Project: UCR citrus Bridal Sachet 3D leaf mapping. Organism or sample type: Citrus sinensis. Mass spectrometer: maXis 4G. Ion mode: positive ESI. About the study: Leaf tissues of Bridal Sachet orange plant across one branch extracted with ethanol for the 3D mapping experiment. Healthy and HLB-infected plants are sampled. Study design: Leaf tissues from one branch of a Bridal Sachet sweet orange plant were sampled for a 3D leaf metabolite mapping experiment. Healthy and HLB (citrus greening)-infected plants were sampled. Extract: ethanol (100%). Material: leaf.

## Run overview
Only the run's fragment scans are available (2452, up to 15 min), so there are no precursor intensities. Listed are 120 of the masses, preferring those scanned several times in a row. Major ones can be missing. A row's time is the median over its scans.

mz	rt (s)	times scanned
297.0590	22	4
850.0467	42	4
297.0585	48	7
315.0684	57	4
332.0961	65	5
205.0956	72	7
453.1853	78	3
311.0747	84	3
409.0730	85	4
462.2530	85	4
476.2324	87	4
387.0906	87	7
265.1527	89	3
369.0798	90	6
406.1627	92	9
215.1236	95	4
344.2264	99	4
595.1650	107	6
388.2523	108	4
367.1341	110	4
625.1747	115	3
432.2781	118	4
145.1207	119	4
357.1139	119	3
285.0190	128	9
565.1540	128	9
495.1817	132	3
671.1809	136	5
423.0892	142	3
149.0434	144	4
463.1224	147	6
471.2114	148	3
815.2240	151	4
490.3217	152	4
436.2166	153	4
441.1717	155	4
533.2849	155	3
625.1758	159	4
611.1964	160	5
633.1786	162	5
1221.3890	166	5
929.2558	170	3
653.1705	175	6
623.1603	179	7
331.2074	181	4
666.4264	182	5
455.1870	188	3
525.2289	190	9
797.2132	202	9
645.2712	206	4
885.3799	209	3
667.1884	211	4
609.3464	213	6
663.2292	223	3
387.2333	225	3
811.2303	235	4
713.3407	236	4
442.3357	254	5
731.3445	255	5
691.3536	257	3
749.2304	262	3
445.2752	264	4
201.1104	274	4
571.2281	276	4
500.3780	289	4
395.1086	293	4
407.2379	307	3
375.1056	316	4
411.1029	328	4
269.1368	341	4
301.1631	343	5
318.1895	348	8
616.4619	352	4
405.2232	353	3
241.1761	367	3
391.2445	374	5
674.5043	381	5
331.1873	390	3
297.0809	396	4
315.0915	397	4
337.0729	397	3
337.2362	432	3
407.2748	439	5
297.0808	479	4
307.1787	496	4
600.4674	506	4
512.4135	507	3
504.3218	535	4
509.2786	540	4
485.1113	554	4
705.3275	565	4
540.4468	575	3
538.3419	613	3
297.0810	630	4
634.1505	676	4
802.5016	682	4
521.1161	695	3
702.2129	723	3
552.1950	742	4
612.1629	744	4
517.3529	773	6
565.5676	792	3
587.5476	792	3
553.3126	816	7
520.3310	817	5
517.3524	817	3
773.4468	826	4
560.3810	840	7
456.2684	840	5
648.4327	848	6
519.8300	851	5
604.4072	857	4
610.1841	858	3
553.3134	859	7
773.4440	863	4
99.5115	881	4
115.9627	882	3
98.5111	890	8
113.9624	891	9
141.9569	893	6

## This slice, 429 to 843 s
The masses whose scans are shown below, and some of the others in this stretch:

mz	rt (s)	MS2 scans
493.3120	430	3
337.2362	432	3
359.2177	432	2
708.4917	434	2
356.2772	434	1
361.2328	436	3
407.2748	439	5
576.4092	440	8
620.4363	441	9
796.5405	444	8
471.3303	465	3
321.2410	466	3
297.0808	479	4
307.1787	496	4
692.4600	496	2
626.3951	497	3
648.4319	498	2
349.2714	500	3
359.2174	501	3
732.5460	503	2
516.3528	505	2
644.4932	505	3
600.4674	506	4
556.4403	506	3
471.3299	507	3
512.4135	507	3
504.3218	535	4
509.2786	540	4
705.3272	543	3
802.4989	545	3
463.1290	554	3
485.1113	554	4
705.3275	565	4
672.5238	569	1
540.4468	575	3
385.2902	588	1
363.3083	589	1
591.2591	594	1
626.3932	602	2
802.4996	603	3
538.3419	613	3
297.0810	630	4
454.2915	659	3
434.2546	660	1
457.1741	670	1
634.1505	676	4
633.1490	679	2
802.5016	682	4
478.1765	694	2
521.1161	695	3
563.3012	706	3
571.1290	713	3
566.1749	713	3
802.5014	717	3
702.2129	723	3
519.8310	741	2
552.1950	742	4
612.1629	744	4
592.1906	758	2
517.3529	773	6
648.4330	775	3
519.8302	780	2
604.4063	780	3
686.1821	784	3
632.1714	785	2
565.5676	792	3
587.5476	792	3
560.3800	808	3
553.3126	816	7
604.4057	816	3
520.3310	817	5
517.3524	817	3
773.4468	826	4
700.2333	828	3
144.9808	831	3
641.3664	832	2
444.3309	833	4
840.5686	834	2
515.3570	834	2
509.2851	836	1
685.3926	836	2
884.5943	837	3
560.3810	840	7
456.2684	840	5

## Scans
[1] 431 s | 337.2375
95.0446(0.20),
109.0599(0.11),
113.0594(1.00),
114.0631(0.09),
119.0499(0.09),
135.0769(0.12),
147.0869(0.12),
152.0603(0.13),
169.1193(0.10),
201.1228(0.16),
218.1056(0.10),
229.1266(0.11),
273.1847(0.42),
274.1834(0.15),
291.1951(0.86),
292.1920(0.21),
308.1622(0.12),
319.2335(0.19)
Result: Best ion formula, uncertain: C20H33O4+.
Annotated peaks:
- 113.0594 C6H9O2+
- 119.0499 C8H7O+
- 273.1847 C18H25O2+
- 291.1951 C18H27O3+ loss of C2H6O

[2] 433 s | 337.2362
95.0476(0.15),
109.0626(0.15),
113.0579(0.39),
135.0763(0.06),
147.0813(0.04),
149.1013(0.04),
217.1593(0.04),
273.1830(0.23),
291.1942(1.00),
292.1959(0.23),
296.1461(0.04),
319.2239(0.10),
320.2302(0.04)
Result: C20H33O4+; most likely C20H32O4 as [M+H]+. No structure assigned.
Annotated peaks:
- 95.0476 C6H7O+
- 113.0579 C6H9O2+
- 147.0813 C10H11O+ loss of C10H22O3
- 217.1593 C15H21O+ loss of C5H12O3
- 273.1830 C18H25O2+
- 291.1942 C18H27O3+ loss of C2H6O
- 319.2239 C20H31O3+ loss of H2O

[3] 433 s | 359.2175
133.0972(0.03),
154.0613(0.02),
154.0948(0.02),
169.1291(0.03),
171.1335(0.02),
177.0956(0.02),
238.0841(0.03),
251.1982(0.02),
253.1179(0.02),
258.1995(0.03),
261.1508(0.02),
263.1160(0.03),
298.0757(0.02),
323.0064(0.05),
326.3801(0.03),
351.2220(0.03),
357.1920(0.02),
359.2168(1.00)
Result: Appears at about the same time as scan 2, and the two masses fit one molecule, C20H32O4, as [M+H]+ there and [M+Na]+ here. That would make the ion C20H32NaO4+.

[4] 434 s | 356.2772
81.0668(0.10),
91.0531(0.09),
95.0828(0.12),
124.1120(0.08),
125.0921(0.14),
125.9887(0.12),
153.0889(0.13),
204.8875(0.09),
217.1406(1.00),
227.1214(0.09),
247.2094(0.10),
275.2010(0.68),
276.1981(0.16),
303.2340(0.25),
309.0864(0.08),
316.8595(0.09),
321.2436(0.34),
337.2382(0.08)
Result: Best ion formula, uncertain: C20H38NO4+. This scan alone may not settle the call.
Annotated peaks:
- 91.0531 C7H7+
- 124.1120 C8H14N+
- 153.0889 C9H13O2+
- 217.1406 C11H21O4+ loss of C9H17N
- 275.2010 C18H27O2+
- 321.2436 C20H33O3+ loss of H2O + NH3

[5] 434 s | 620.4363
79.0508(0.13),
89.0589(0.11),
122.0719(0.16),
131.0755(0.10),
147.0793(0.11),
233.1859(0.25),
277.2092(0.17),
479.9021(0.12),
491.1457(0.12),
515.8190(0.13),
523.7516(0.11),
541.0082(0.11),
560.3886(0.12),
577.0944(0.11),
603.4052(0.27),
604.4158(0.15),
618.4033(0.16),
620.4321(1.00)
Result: Best ion formula, uncertain: C32H62NO10+.

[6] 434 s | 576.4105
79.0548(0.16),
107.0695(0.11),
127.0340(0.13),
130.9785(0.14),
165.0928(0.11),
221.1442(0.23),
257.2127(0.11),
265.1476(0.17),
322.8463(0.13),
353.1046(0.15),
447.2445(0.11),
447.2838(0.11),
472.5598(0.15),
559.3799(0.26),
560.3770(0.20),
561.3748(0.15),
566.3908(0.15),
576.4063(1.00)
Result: Ion formula C30H58NO9+; adduct and structure open. This scan alone may not settle the call.

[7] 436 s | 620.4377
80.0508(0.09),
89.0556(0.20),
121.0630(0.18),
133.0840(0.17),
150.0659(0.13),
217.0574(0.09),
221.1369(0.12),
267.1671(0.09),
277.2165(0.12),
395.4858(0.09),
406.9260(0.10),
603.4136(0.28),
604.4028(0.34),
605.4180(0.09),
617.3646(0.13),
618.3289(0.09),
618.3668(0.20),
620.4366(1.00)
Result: Ion formula C32H62NO10+; adduct and structure open. This scan alone may not settle the call.

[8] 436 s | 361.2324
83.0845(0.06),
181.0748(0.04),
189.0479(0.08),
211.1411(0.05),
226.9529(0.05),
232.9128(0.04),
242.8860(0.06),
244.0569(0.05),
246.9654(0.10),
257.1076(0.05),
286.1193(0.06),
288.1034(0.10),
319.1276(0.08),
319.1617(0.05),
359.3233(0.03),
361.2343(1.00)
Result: Best ion formula, uncertain: C20H34NaO4+. This scan alone may not settle the call.

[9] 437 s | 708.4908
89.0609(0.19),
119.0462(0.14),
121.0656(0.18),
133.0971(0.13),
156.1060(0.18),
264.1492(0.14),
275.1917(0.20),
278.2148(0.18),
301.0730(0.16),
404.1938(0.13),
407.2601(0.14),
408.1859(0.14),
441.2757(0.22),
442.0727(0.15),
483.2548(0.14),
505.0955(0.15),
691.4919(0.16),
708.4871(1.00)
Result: Best ion formula, uncertain: C36H70NO12+. This scan alone may not settle the call.

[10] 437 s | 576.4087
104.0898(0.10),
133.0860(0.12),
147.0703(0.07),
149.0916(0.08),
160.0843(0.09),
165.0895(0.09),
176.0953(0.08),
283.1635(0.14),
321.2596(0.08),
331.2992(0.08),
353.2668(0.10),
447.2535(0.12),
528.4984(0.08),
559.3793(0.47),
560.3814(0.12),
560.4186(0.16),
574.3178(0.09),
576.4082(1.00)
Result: Ion formula C30H58NO9+; adduct and structure open. This scan alone may not settle the call.

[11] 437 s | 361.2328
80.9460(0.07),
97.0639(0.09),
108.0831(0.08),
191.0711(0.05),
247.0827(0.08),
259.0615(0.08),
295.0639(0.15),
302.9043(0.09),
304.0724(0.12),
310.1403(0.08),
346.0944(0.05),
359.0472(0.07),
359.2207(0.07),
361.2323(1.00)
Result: Best ion formula, uncertain: C20H34NaO4+. This scan alone may not settle the call.

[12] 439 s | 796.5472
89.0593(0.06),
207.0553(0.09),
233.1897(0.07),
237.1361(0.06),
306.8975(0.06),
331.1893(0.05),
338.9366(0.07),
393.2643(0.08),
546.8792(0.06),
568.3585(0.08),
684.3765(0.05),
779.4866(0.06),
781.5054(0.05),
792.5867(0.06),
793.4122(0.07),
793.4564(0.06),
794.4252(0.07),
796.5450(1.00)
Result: Best ion formula, uncertain: C40H78NO14+. This scan alone may not settle the call.

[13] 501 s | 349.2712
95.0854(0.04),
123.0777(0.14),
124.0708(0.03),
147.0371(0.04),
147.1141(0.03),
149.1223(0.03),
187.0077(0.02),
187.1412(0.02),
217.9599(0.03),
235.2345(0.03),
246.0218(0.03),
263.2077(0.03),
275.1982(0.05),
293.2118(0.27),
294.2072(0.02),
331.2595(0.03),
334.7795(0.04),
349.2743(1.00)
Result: Best ion formula, uncertain: C22H37O3+. This scan alone may not settle the call.

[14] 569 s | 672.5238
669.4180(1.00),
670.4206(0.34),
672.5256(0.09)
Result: Best ion formula, uncertain: C34H74NO11+. The call may need more than this one scan. Much of the strong signal is not assigned to this ion.

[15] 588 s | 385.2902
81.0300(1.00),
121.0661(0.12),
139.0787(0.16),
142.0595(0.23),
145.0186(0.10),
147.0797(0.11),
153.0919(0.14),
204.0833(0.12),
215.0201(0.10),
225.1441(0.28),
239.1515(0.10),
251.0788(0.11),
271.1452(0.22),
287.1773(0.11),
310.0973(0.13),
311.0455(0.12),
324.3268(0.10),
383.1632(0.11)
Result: Fragments with one fitting formula: 142.0595 C5H8N3O2+.

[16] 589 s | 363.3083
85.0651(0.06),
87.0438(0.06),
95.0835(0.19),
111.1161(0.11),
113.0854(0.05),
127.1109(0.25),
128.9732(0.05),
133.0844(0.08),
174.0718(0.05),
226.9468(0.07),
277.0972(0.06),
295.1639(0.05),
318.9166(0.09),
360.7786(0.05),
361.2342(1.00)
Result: Fragments with one fitting formula: 111.1161 C8H15+, 87.0438 C4H7O2+.

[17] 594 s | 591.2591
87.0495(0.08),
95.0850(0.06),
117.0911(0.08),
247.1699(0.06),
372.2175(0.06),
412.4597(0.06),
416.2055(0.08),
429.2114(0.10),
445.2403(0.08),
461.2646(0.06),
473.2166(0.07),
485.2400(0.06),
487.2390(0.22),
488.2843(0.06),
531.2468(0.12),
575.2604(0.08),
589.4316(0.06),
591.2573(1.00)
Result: No confident match or formula.

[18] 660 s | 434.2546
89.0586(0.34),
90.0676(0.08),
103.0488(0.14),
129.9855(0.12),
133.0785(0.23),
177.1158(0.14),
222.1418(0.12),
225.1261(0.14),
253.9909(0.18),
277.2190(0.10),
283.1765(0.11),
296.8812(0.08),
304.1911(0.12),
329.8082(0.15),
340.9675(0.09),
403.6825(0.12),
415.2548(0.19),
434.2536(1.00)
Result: Fragments with one fitting formula: 103.0488 C3H7N2O2+, 89.0586 C4H9O2+. Often a marker: 89.0586 (polyethylene glycol unit); isomers are possible.

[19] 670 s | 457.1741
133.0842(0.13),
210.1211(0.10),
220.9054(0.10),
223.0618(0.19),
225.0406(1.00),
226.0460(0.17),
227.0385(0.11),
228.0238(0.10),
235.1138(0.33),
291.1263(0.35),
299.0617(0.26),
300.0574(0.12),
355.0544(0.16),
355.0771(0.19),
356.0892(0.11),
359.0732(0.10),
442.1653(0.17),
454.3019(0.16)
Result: Best ion formula, uncertain: C25H24F3N2O3+.
Annotated peaks:
- 291.1263 C19H16FN2+ loss of C6H8F2O3
- 355.0544 C20H10F3O3+ loss of C5H14N2
- 356.0892 C20H13F3NO2+ loss of C5H11NO

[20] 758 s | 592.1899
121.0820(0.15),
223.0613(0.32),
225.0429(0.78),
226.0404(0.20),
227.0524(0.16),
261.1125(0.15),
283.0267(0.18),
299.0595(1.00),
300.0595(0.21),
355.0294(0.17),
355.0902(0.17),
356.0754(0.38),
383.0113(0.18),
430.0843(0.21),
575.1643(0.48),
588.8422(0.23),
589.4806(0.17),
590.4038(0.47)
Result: Reads as siloxane background ion. This scan alone may not settle the call.

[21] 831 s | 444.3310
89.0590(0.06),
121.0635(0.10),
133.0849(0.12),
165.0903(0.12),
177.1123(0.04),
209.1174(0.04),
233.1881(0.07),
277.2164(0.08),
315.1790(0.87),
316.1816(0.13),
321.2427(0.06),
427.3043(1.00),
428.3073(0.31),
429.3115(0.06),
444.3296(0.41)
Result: [M+NH4]+ of C24H42O6, probably CC(C)(C)CC(C)(C)c1ccc(OCCOCCOCCOCCOCCO)cc1. Class: Benzene and substituted derivatives.
Ranked candidates for C24H42O6 [M+NH4]+:
- CC(C)(C)CC(C)(C)c1ccc(OCCOCCOCCOCCOCCO)cc1, p=0.75
- CCCCCC(C)(C)c1ccc(OCCOCCOCCOCCOCCO)cc1, p=0.05
- other, p=0.20
Annotated peaks:
- 121.0635 C8H9O+
- 165.0903 C10H13O2+
- 209.1174 C12H17O3+
- 233.1881 C16H25O+ from *CCOc1ccc(C(C)(C)CC(C)(C)C)cc1
- 315.1790 C16H27O6+ from *c1ccc(OCCOCCOCCOCCOCCO)cc1
- 427.3043 C24H43O6+ loss of NH3
- 444.3296 precursor

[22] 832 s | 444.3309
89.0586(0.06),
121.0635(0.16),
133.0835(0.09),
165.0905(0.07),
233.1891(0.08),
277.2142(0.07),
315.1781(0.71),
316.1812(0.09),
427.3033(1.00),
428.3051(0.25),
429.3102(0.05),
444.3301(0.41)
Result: [M+NH4]+ of C24H42O6, probably CC(C)(C)CC(C)(C)c1ccc(OCCOCCOCCOCCOCCO)cc1. Class: Benzene and substituted derivatives.
Ranked candidates for C24H42O6 [M+NH4]+:
- CC(C)(C)CC(C)(C)c1ccc(OCCOCCOCCOCCOCCO)cc1, p=0.75
- CCCCCC(C)(C)c1ccc(OCCOCCOCCOCCOCCO)cc1, p=0.05
- other, p=0.20
Annotated peaks:
- 121.0635 C8H9O+
- 165.0905 C10H13O2+
- 233.1891 C16H25O+ from *CCOc1ccc(C(C)(C)CC(C)(C)C)cc1
- 315.1781 C16H27O6+ from *c1ccc(OCCOCCOCCOCCOCCO)cc1
- 427.3033 C24H43O6+ loss of NH3
- 444.3301 precursor

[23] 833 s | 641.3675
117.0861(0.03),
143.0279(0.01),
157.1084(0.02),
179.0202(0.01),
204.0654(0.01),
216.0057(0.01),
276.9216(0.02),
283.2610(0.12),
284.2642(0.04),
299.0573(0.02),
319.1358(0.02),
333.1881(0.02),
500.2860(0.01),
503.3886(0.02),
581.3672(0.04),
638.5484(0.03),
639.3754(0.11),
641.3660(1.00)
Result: Ion formula C32H58KO10+; adduct and structure open. Another ion of the same compound would help confirm this.

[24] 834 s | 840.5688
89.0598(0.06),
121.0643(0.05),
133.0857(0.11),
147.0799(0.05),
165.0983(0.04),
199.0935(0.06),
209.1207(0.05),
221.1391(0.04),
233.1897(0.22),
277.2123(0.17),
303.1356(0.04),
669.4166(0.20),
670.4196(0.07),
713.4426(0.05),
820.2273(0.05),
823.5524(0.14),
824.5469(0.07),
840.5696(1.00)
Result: Ion formula C42H82NO15+; adduct and structure open. This scan alone may not settle the call.
Annotated peaks:
- 89.0598 C4H9O2+
- 121.0643 C8H9O+
- 133.0857 C6H13O3+
- 147.0799 C10H11O+
- 221.1391 C10H21O5+
- 233.1897 C16H25O+
- 303.1356 C21H19O2+
- 840.5696 precursor

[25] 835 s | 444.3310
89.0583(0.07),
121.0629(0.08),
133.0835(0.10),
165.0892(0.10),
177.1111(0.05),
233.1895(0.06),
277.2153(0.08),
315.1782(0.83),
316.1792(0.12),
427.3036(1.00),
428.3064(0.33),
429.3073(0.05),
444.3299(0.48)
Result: [M+NH4]+ of C24H42O6, probably CC(C)(C)CC(C)(C)c1ccc(OCCOCCOCCOCCOCCO)cc1. Class: Benzene and substituted derivatives.
Ranked candidates for C24H42O6 [M+NH4]+:
- CC(C)(C)CC(C)(C)c1ccc(OCCOCCOCCOCCOCCO)cc1, p=0.75
- CCCCCC(C)(C)c1ccc(OCCOCCOCCOCCOCCO)cc1, p=0.05
- other, p=0.20
Annotated peaks:
- 121.0629 C8H9O+
- 165.0892 C10H13O2+
- 233.1895 C16H25O+ from *CCOc1ccc(C(C)(C)CC(C)(C)C)cc1
- 315.1782 C16H27O6+ from *c1ccc(OCCOCCOCCOCCOCCO)cc1
- 427.3036 C24H43O6+ loss of NH3
- 444.3299 precursor

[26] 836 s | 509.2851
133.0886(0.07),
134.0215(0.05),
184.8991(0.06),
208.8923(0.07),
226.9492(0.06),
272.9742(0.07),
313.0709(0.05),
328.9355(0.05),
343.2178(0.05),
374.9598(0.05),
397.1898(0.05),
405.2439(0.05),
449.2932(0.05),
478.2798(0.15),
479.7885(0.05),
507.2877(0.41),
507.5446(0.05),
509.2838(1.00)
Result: Best ion formula, uncertain: C26H46KO7+. Another ion of the same compound would help confirm this.

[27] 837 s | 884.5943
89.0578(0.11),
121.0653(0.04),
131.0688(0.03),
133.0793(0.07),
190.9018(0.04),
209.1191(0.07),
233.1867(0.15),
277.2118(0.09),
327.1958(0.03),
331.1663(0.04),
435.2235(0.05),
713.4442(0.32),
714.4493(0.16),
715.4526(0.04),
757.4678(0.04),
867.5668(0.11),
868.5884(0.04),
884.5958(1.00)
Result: Mass differences fit NH3 to 867.5668.

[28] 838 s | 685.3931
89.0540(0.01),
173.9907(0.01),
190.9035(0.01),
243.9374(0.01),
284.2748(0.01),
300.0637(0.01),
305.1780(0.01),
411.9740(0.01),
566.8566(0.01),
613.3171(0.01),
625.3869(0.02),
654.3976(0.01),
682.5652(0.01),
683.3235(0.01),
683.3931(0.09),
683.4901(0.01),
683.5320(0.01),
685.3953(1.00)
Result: Ion formula C34H62KO11+; adduct and structure open. Another ion of the same compound would help confirm this.

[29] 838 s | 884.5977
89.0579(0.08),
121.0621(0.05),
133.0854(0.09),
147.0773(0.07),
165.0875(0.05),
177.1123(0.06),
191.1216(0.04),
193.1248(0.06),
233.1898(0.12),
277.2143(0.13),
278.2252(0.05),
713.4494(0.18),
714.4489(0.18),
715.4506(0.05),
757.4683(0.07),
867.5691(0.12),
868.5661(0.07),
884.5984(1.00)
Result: Mass differences fit NH3 to 867.5691. Fragments with one fitting formula: 89.0579 C4H9O2+. Often a marker: 89.0579 (polyethylene glycol unit); isomers are possible.

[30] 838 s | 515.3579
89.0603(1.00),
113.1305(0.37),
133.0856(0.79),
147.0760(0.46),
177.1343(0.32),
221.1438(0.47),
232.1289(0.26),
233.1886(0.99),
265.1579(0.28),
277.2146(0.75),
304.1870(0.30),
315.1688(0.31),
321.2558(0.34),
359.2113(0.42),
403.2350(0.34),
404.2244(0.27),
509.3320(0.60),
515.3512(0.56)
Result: Best ion formula, uncertain: C28H51O8+. Much of the strong signal is not assigned to this ion.

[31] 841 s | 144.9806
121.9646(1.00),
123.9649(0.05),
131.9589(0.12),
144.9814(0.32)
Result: Reads as inorganic or metal-containing ion. This scan alone may not settle the call.

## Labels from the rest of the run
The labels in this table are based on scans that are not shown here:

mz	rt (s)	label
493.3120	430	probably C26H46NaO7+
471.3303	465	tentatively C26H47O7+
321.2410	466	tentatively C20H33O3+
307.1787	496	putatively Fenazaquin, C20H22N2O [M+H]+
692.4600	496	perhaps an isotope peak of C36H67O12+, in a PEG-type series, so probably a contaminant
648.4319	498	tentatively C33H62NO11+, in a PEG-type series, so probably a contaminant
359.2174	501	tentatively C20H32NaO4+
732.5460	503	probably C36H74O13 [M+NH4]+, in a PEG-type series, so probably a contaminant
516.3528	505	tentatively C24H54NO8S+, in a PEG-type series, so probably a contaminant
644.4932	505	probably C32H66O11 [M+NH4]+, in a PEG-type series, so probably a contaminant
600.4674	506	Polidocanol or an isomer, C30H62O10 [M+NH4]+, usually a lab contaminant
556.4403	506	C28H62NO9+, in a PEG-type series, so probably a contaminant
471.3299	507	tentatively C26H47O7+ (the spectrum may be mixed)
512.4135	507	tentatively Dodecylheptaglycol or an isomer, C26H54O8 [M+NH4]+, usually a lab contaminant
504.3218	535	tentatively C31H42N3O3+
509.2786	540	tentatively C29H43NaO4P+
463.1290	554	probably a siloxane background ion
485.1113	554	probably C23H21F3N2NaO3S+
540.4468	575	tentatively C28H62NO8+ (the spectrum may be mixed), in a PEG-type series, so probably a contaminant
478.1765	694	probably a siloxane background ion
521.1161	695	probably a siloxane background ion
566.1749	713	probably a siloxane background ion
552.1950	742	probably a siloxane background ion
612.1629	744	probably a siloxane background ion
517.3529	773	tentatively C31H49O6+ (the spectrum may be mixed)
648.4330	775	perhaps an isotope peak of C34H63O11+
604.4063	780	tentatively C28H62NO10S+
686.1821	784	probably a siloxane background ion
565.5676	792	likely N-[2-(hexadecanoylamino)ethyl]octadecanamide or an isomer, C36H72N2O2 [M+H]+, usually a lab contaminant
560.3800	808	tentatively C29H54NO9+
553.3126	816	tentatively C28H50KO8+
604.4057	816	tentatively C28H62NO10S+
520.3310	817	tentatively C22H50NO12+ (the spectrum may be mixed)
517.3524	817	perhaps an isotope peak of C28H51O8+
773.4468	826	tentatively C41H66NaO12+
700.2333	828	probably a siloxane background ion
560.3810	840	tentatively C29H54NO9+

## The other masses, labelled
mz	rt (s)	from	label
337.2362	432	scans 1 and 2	probably C20H32O4 [M+H]+
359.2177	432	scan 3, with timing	probably [M+Na]+ of the molecule that gives 337.2362 (C20H32O4)
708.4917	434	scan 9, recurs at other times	tentatively C36H70NO12+ (perhaps background, or a peak's tail)
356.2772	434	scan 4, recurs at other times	tentatively C20H38NO4+ (perhaps background, or a peak's tail)
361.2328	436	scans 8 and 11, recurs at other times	tentatively C20H34NaO4+ (perhaps background, or a peak's tail)
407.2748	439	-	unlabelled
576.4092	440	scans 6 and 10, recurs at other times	probably C30H58NO9+ (perhaps background, or a peak's tail)
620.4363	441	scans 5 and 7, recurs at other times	tentatively C32H62NO10+ (perhaps background, or a peak's tail)
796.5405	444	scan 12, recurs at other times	tentatively C40H78NO14+ (perhaps background, or a peak's tail)
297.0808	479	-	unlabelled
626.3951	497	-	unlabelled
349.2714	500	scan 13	tentatively C22H37O3+
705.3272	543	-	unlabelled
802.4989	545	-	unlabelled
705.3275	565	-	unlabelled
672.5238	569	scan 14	tentatively C34H74NO11+ (the spectrum may be mixed), in a PEG-type series, so probably a contaminant
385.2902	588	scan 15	unlabelled
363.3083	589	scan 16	unlabelled
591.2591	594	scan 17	unlabelled
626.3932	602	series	likely an ethoxylated polymer, in a series with steps of C2H4O
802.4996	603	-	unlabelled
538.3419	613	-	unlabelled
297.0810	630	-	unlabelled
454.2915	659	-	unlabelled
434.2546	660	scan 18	unlabelled
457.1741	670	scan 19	tentatively C25H24F3N2O3+
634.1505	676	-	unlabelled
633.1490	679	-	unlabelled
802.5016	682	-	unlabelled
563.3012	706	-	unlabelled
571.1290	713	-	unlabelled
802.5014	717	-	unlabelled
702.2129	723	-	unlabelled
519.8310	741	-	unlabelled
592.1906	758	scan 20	probably a siloxane background ion
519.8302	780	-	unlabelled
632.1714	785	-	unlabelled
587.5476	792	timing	probably [M+Na]+ of the molecule that gives 565.5676 (likely N-[2-(hexadecanoylamino)ethyl]octadecanamide or an isomer), usually a lab contaminant
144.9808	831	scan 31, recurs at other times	probably an inorganic or metal-containing ion (perhaps background, or a peak's tail)
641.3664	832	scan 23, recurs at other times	probably C32H58KO10+ (perhaps background, or a peak's tail)
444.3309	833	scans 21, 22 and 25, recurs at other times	likely CC(C)(C)CC(C)(C)c1ccc(OCCOCCOCCOCCOCCO)cc1, C24H42O6 [M+NH4]+, usually a lab contaminant (perhaps background, or a peak's tail)
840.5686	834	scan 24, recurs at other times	probably C42H82NO15+ (perhaps background, or a peak's tail)
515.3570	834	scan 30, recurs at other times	tentatively C28H51O8+ (the spectrum may be mixed) (perhaps background, or a peak's tail)
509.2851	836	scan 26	tentatively C26H46KO7+
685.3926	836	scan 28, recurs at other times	probably C34H62KO11+ (perhaps background, or a peak's tail)
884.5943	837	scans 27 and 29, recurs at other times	unlabelled (perhaps background, or a peak's tail)
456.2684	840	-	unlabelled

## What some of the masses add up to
- At 432 s, 2 masses probably come from one molecule, C20H32O4: 337.2362 [M+H]+ and 359.2177 [M+Na]+.
- At 792 s, 2 masses probably come from one molecule, likely N-[2-(hexadecanoylamino)ethyl]octadecanamide or an isomer (C36H72N2O2), usually a lab contaminant: 565.5676 [M+H]+ and 587.5476 [M+Na]+.